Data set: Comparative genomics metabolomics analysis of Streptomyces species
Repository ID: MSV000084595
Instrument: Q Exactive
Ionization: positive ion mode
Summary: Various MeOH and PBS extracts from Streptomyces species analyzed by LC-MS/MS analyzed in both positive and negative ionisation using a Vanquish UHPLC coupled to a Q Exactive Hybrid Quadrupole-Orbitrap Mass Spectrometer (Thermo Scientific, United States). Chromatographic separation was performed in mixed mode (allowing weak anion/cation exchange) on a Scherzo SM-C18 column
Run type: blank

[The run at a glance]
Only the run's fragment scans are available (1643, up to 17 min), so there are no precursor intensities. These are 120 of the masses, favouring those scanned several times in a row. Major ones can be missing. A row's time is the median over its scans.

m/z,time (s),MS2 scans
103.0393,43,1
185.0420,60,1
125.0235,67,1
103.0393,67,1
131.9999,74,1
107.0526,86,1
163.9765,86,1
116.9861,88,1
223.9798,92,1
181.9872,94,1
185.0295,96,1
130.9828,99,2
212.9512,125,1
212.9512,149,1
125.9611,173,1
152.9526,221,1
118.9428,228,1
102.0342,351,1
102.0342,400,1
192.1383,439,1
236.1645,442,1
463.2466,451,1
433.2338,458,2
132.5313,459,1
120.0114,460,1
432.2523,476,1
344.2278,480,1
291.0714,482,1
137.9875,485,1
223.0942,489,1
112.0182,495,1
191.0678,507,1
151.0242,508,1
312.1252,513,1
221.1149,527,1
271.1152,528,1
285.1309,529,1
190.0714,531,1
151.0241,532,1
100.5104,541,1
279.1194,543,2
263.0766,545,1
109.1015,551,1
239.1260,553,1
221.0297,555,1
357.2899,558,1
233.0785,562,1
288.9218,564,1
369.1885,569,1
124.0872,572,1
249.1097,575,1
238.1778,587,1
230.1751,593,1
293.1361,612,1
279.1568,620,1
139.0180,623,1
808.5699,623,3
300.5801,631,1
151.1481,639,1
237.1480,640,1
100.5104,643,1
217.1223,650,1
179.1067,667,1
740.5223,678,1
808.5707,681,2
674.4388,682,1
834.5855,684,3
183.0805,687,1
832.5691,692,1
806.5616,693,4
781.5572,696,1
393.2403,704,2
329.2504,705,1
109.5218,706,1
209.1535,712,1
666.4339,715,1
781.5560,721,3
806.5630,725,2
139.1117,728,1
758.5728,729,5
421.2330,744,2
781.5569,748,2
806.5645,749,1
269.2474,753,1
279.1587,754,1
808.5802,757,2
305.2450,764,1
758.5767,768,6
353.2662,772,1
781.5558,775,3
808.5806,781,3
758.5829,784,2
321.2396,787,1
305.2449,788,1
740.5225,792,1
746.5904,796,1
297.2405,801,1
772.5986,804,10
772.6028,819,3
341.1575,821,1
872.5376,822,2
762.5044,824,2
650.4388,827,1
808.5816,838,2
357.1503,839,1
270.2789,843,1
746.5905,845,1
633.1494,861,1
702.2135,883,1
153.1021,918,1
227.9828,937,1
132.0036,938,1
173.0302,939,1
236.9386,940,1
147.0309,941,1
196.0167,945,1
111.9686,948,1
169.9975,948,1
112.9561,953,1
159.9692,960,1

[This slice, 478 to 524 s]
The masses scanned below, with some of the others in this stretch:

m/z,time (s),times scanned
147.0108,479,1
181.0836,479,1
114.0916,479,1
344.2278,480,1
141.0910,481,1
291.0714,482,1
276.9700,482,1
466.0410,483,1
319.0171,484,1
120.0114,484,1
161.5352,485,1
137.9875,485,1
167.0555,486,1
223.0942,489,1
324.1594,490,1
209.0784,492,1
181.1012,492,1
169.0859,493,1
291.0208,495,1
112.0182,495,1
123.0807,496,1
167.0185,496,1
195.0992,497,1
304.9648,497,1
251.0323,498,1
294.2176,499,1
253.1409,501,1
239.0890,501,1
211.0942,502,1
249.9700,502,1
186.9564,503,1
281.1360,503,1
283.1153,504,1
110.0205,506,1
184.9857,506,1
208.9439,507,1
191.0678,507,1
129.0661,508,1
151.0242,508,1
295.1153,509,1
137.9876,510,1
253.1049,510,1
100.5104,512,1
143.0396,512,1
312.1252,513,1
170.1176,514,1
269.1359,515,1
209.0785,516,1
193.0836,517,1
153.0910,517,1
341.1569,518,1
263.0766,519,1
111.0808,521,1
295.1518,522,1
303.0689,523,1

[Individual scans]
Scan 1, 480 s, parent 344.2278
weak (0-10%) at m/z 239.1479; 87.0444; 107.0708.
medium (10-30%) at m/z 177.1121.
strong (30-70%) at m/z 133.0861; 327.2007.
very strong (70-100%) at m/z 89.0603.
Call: [M+NH4]+ of C14H30O8: heptaethylene glycol, OCCOCCOCCOCCOCCOCCOCCO. Confidence 0.96. Likely class: Organooxygen compounds.
Assigned peaks:
  177.1121 C8H17O4+
  133.0861 C6H13O3+
  89.0603 C4H9O2+
  87.0444 C4H7O2+
Ranked candidates for C14H30O8 [M+NH4]+:
  heptaethylene glycol, OCCOCCOCCOCCOCCOCCOCCO: 96%
  something else: 4%

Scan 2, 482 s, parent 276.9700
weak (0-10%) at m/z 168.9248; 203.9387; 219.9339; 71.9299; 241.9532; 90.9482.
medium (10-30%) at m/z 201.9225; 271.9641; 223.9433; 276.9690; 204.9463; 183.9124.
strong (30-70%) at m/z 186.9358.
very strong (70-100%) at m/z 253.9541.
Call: Likely inorganic or metal-containing ion. Confidence 0.65.

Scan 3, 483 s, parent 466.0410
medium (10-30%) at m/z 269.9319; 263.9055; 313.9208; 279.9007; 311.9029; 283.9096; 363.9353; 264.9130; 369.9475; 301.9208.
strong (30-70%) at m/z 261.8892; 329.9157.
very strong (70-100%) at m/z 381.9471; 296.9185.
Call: Likely inorganic or metal-containing ion. Confidence 0.65.

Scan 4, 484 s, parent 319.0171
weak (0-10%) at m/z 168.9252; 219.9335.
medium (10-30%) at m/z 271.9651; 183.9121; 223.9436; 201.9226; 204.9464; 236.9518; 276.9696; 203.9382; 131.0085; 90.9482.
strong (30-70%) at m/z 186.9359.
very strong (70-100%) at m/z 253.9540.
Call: Likely inorganic or metal-containing ion. Confidence 0.65.

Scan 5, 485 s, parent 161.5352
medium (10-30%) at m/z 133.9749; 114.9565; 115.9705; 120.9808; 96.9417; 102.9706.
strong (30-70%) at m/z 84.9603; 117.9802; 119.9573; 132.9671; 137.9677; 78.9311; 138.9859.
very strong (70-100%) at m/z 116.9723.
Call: Likely inorganic or metal-containing ion. Confidence 0.65.

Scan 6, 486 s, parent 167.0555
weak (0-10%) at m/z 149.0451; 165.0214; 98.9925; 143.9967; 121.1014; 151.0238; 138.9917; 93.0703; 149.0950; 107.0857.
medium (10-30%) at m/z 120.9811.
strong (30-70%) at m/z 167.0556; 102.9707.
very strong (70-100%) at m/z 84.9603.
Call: No formula scored well. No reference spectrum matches.

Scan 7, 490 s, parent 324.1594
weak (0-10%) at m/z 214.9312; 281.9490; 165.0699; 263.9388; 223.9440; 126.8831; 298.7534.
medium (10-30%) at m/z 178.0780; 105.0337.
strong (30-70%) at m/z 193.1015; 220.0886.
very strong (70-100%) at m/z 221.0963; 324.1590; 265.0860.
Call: Ion formula C20H22NO3+; adduct and structure open. Confidence 1.00.
Assigned peaks:
  324.1590 precursor
  265.0860 C17H13O3+ loss of C3H9N
  221.0963 C16H13O+
  220.0886 C16H12O+•
  193.1015 C15H13+
  178.0780 C14H10+•
  165.0699 C13H9+
  105.0337 C7H5O+

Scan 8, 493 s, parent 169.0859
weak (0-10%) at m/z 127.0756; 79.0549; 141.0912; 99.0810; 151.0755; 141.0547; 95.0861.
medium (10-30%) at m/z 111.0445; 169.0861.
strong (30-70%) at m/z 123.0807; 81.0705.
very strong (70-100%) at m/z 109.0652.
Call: Likely formula C9H12O3 ([M+H]+, ion C9H13O3+). Confidence 0.83.
Assigned peaks:
  169.0861 precursor
  127.0756 C7H11O2+ loss of C2H2O
  123.0807 C8H11O+ loss of CH2O2
  111.0445 C6H7O2+ loss of C3H6O
  109.0652 C7H9O+ loss of C2H4O2
  81.0705 C6H9+ loss of C3H4O3
  79.0549 C6H7+ loss of C3H6O3
Ranked candidates for C9H12O3 [M+H]+:
  3-methyl-2-(3-oxobutyl)-2H-furan-5-one, CC(=O)CCC1OC(=O)C=C1C: 21%
  3,5-dimethyl-5-(2-oxopropyl)furan-2-one, CC(=O)CC1(C)C=C(C)C(=O)O1: 14%
  CC(=O)CCC1=C(C)COC1=O (in silico): 5%
  something else: 60%

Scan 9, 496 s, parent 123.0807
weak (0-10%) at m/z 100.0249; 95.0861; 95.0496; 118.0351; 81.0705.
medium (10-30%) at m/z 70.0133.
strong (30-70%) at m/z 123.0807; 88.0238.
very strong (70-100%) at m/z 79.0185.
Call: Likely formula C8H10O ([M+H]+, ion C8H11O+). Confidence 0.96.
Assigned peaks:
  123.0807 precursor
  95.0861 C7H11+ loss of CO
  79.0185 C5H3O+ loss of C3H8

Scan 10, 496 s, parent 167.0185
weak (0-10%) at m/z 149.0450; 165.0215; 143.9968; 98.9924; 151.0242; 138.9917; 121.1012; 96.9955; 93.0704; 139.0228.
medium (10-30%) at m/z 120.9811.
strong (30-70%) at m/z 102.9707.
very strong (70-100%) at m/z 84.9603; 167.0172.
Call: Likely inorganic or metal-containing ion. Confidence 0.80.

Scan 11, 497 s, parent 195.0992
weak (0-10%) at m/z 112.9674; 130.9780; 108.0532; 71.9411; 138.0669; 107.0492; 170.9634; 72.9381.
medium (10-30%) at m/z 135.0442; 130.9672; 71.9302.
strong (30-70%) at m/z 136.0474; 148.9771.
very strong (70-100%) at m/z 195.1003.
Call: Ion formula C9H16NaO3+; adduct and structure open. Another ion of the same compound would help confirm this.

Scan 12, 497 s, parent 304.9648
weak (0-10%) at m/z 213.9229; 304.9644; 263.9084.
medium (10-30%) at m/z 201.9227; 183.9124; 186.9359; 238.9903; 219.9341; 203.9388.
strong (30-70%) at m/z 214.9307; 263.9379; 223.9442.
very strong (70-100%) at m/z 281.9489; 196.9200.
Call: Likely inorganic or metal-containing ion. Confidence 0.80.

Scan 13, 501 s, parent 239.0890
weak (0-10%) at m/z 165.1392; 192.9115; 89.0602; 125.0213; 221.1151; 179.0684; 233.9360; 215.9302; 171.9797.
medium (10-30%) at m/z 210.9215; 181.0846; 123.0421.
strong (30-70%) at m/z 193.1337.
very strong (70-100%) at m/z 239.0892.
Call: Best ion formula, uncertain: C10H16NaO5+. Another ion of the same compound would help confirm this.

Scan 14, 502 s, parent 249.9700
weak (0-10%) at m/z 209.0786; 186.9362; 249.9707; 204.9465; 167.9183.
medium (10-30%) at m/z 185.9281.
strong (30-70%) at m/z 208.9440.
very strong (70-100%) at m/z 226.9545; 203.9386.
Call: Likely inorganic or metal-containing ion. Confidence 0.80.

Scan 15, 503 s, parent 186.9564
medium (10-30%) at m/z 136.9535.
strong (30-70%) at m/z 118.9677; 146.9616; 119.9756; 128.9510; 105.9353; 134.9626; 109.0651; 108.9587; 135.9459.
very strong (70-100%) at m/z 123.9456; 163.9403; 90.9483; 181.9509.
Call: Likely inorganic or metal-containing ion. Confidence 0.80.

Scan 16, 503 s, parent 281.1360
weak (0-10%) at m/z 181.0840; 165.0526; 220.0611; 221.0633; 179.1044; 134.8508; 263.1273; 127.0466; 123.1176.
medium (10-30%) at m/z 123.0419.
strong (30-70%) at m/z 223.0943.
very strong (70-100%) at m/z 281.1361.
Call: Likely formula C13H22O5 ([M+Na]+, ion C13H22NaO5+). Confidence 0.76.
Assigned peaks:
  281.1361 precursor
  263.1273 C13H20NaO4+ loss of H2O
  223.0943 C10H16NaO4+ loss of C3H6O
  181.0840 C8H14NaO3+
  179.1044 C9H16NaO2+
  165.0526 C7H10NaO3+
  123.1176 C9H15+
  123.0419 C5H8NaO2+

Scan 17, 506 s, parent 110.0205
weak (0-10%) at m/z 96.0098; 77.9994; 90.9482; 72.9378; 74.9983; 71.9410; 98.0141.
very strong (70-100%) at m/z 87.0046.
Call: Likely inorganic or metal-containing ion. Confidence 0.92.

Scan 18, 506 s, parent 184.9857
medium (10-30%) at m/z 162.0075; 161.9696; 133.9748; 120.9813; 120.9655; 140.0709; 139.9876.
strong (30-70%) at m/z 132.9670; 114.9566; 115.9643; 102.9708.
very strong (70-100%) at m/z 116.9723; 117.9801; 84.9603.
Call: Likely inorganic or metal-containing ion. Confidence 0.80.

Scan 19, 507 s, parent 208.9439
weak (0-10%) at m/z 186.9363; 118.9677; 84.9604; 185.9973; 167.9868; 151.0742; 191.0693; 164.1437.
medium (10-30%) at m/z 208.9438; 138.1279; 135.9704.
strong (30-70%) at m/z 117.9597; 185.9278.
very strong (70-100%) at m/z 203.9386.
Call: Likely inorganic or metal-containing ion. Confidence 0.80.

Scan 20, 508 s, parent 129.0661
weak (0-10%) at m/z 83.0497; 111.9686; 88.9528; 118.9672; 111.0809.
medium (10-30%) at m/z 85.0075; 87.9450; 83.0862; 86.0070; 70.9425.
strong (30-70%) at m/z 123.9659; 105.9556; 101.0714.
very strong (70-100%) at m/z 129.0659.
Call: Best ion formula, uncertain: C5H9N2O2+. Possibly formed in the source. Much of the strong signal is not assigned to this ion.

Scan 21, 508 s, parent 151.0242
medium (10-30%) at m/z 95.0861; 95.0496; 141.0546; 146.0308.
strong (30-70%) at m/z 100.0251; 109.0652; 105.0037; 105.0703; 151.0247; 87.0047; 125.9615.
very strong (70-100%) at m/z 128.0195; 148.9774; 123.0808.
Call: No formula scored well. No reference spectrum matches.

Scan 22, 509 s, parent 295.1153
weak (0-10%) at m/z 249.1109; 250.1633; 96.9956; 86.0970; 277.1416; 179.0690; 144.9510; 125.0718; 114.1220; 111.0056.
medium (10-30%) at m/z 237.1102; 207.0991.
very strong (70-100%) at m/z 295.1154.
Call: Losses from the precursor: CH2O2 to 249.1109. No formula scored well. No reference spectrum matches.

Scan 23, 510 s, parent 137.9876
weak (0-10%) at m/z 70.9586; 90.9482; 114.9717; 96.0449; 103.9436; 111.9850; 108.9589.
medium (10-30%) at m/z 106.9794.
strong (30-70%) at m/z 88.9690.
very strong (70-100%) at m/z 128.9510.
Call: Likely inorganic or metal-containing ion. Confidence 0.80.

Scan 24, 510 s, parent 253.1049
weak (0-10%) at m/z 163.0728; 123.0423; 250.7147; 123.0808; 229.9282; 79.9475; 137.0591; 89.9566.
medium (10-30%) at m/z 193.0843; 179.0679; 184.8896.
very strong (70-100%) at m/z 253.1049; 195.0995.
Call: Likely formula C11H18O5 ([M+Na]+, ion C11H18NaO5+). Confidence 0.72.
Assigned peaks:
  253.1049 precursor
  195.0995 C9H16NaO3+ loss of C2H2O2
  193.0843 C9H14NaO3+ loss of C2H4O2
  179.0679 C8H12NaO3+ loss of C3H6O2
  163.0728 C8H12NaO2+ loss of C3H6O3
  123.0808 C8H11O+
  123.0423 C5H8NaO2+

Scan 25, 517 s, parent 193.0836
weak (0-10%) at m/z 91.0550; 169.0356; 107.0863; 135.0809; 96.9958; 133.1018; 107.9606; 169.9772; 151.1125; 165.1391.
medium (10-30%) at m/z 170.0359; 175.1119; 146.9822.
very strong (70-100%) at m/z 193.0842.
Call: Ion formula C9H14NaO3+; adduct and structure open. Another ion of the same compound would help confirm this.

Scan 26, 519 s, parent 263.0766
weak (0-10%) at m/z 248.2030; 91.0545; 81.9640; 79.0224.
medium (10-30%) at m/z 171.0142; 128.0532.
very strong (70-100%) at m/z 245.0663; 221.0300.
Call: Formula C10H14O8 ([M+H]+), rings plus double bonds: 4. No structure assigned.
Assigned peaks:
  245.0663 C10H13O7+ loss of H2O
  221.0300 C7H9O8+ loss of C3H6
  91.0545 C7H7+

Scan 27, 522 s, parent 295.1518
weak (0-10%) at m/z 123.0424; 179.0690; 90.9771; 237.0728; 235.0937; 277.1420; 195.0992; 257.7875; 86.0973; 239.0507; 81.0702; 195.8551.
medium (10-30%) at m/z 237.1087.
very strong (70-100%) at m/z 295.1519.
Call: Losses from the precursor: H2O to 277.1420. No formula scored well. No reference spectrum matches.

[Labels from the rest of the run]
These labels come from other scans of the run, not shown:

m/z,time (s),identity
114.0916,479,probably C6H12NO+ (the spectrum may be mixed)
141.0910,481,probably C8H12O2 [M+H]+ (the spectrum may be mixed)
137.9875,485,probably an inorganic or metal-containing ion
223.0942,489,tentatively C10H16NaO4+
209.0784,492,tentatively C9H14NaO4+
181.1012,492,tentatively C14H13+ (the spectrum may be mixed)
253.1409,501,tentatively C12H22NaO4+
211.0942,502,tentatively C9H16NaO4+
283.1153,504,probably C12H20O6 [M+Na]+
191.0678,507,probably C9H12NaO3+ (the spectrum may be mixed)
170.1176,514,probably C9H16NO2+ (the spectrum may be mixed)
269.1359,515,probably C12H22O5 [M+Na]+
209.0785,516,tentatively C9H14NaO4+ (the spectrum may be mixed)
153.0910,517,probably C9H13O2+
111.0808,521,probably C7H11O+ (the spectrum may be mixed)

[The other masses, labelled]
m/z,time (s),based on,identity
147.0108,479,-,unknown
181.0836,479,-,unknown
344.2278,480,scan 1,"heptaethylene glycol, C14H30O8 [M+NH4]+, usually a lab contaminant"
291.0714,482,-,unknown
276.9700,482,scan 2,probably an inorganic or metal-containing ion
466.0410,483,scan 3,probably an inorganic or metal-containing ion
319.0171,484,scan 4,probably an inorganic or metal-containing ion
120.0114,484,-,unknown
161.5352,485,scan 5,probably an inorganic or metal-containing ion
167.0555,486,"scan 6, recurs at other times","unknown (perhaps background, or a peak's tail)"
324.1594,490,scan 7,C20H22NO3+
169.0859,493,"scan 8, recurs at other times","probably C9H12O3 [M+H]+ (perhaps background, or a peak's tail)"
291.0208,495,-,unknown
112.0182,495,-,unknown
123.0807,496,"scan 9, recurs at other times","probably C8H10O [M+H]+ (perhaps background, or a peak's tail)"
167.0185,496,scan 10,probably an inorganic or metal-containing ion
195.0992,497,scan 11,probably C9H16NaO3+
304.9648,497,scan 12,probably an inorganic or metal-containing ion
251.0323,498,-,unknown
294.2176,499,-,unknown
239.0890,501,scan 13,tentatively C10H16NaO5+
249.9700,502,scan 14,probably an inorganic or metal-containing ion
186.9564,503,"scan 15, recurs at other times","probably an inorganic or metal-containing ion (perhaps background, or a peak's tail)"
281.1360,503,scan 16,probably C13H22O5 [M+Na]+
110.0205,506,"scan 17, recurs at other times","probably an inorganic or metal-containing ion (perhaps background, or a peak's tail)"
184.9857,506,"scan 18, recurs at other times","probably an inorganic or metal-containing ion (perhaps background, or a peak's tail)"
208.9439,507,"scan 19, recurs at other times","probably an inorganic or metal-containing ion (perhaps background, or a peak's tail)"
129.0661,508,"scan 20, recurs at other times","tentatively C5H9N2O2+ (the spectrum may be mixed) (perhaps background, or a peak's tail)"
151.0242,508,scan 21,unknown
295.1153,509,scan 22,unknown
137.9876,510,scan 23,probably an inorganic or metal-containing ion
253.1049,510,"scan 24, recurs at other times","probably C11H18O5 [M+Na]+ (perhaps background, or a peak's tail)"
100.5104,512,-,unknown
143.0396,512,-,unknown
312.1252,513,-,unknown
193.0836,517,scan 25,probably C9H14NaO3+
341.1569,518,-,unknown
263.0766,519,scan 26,probably C10H14O8 [M+H]+
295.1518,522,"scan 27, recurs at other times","unknown (perhaps background, or a peak's tail)"
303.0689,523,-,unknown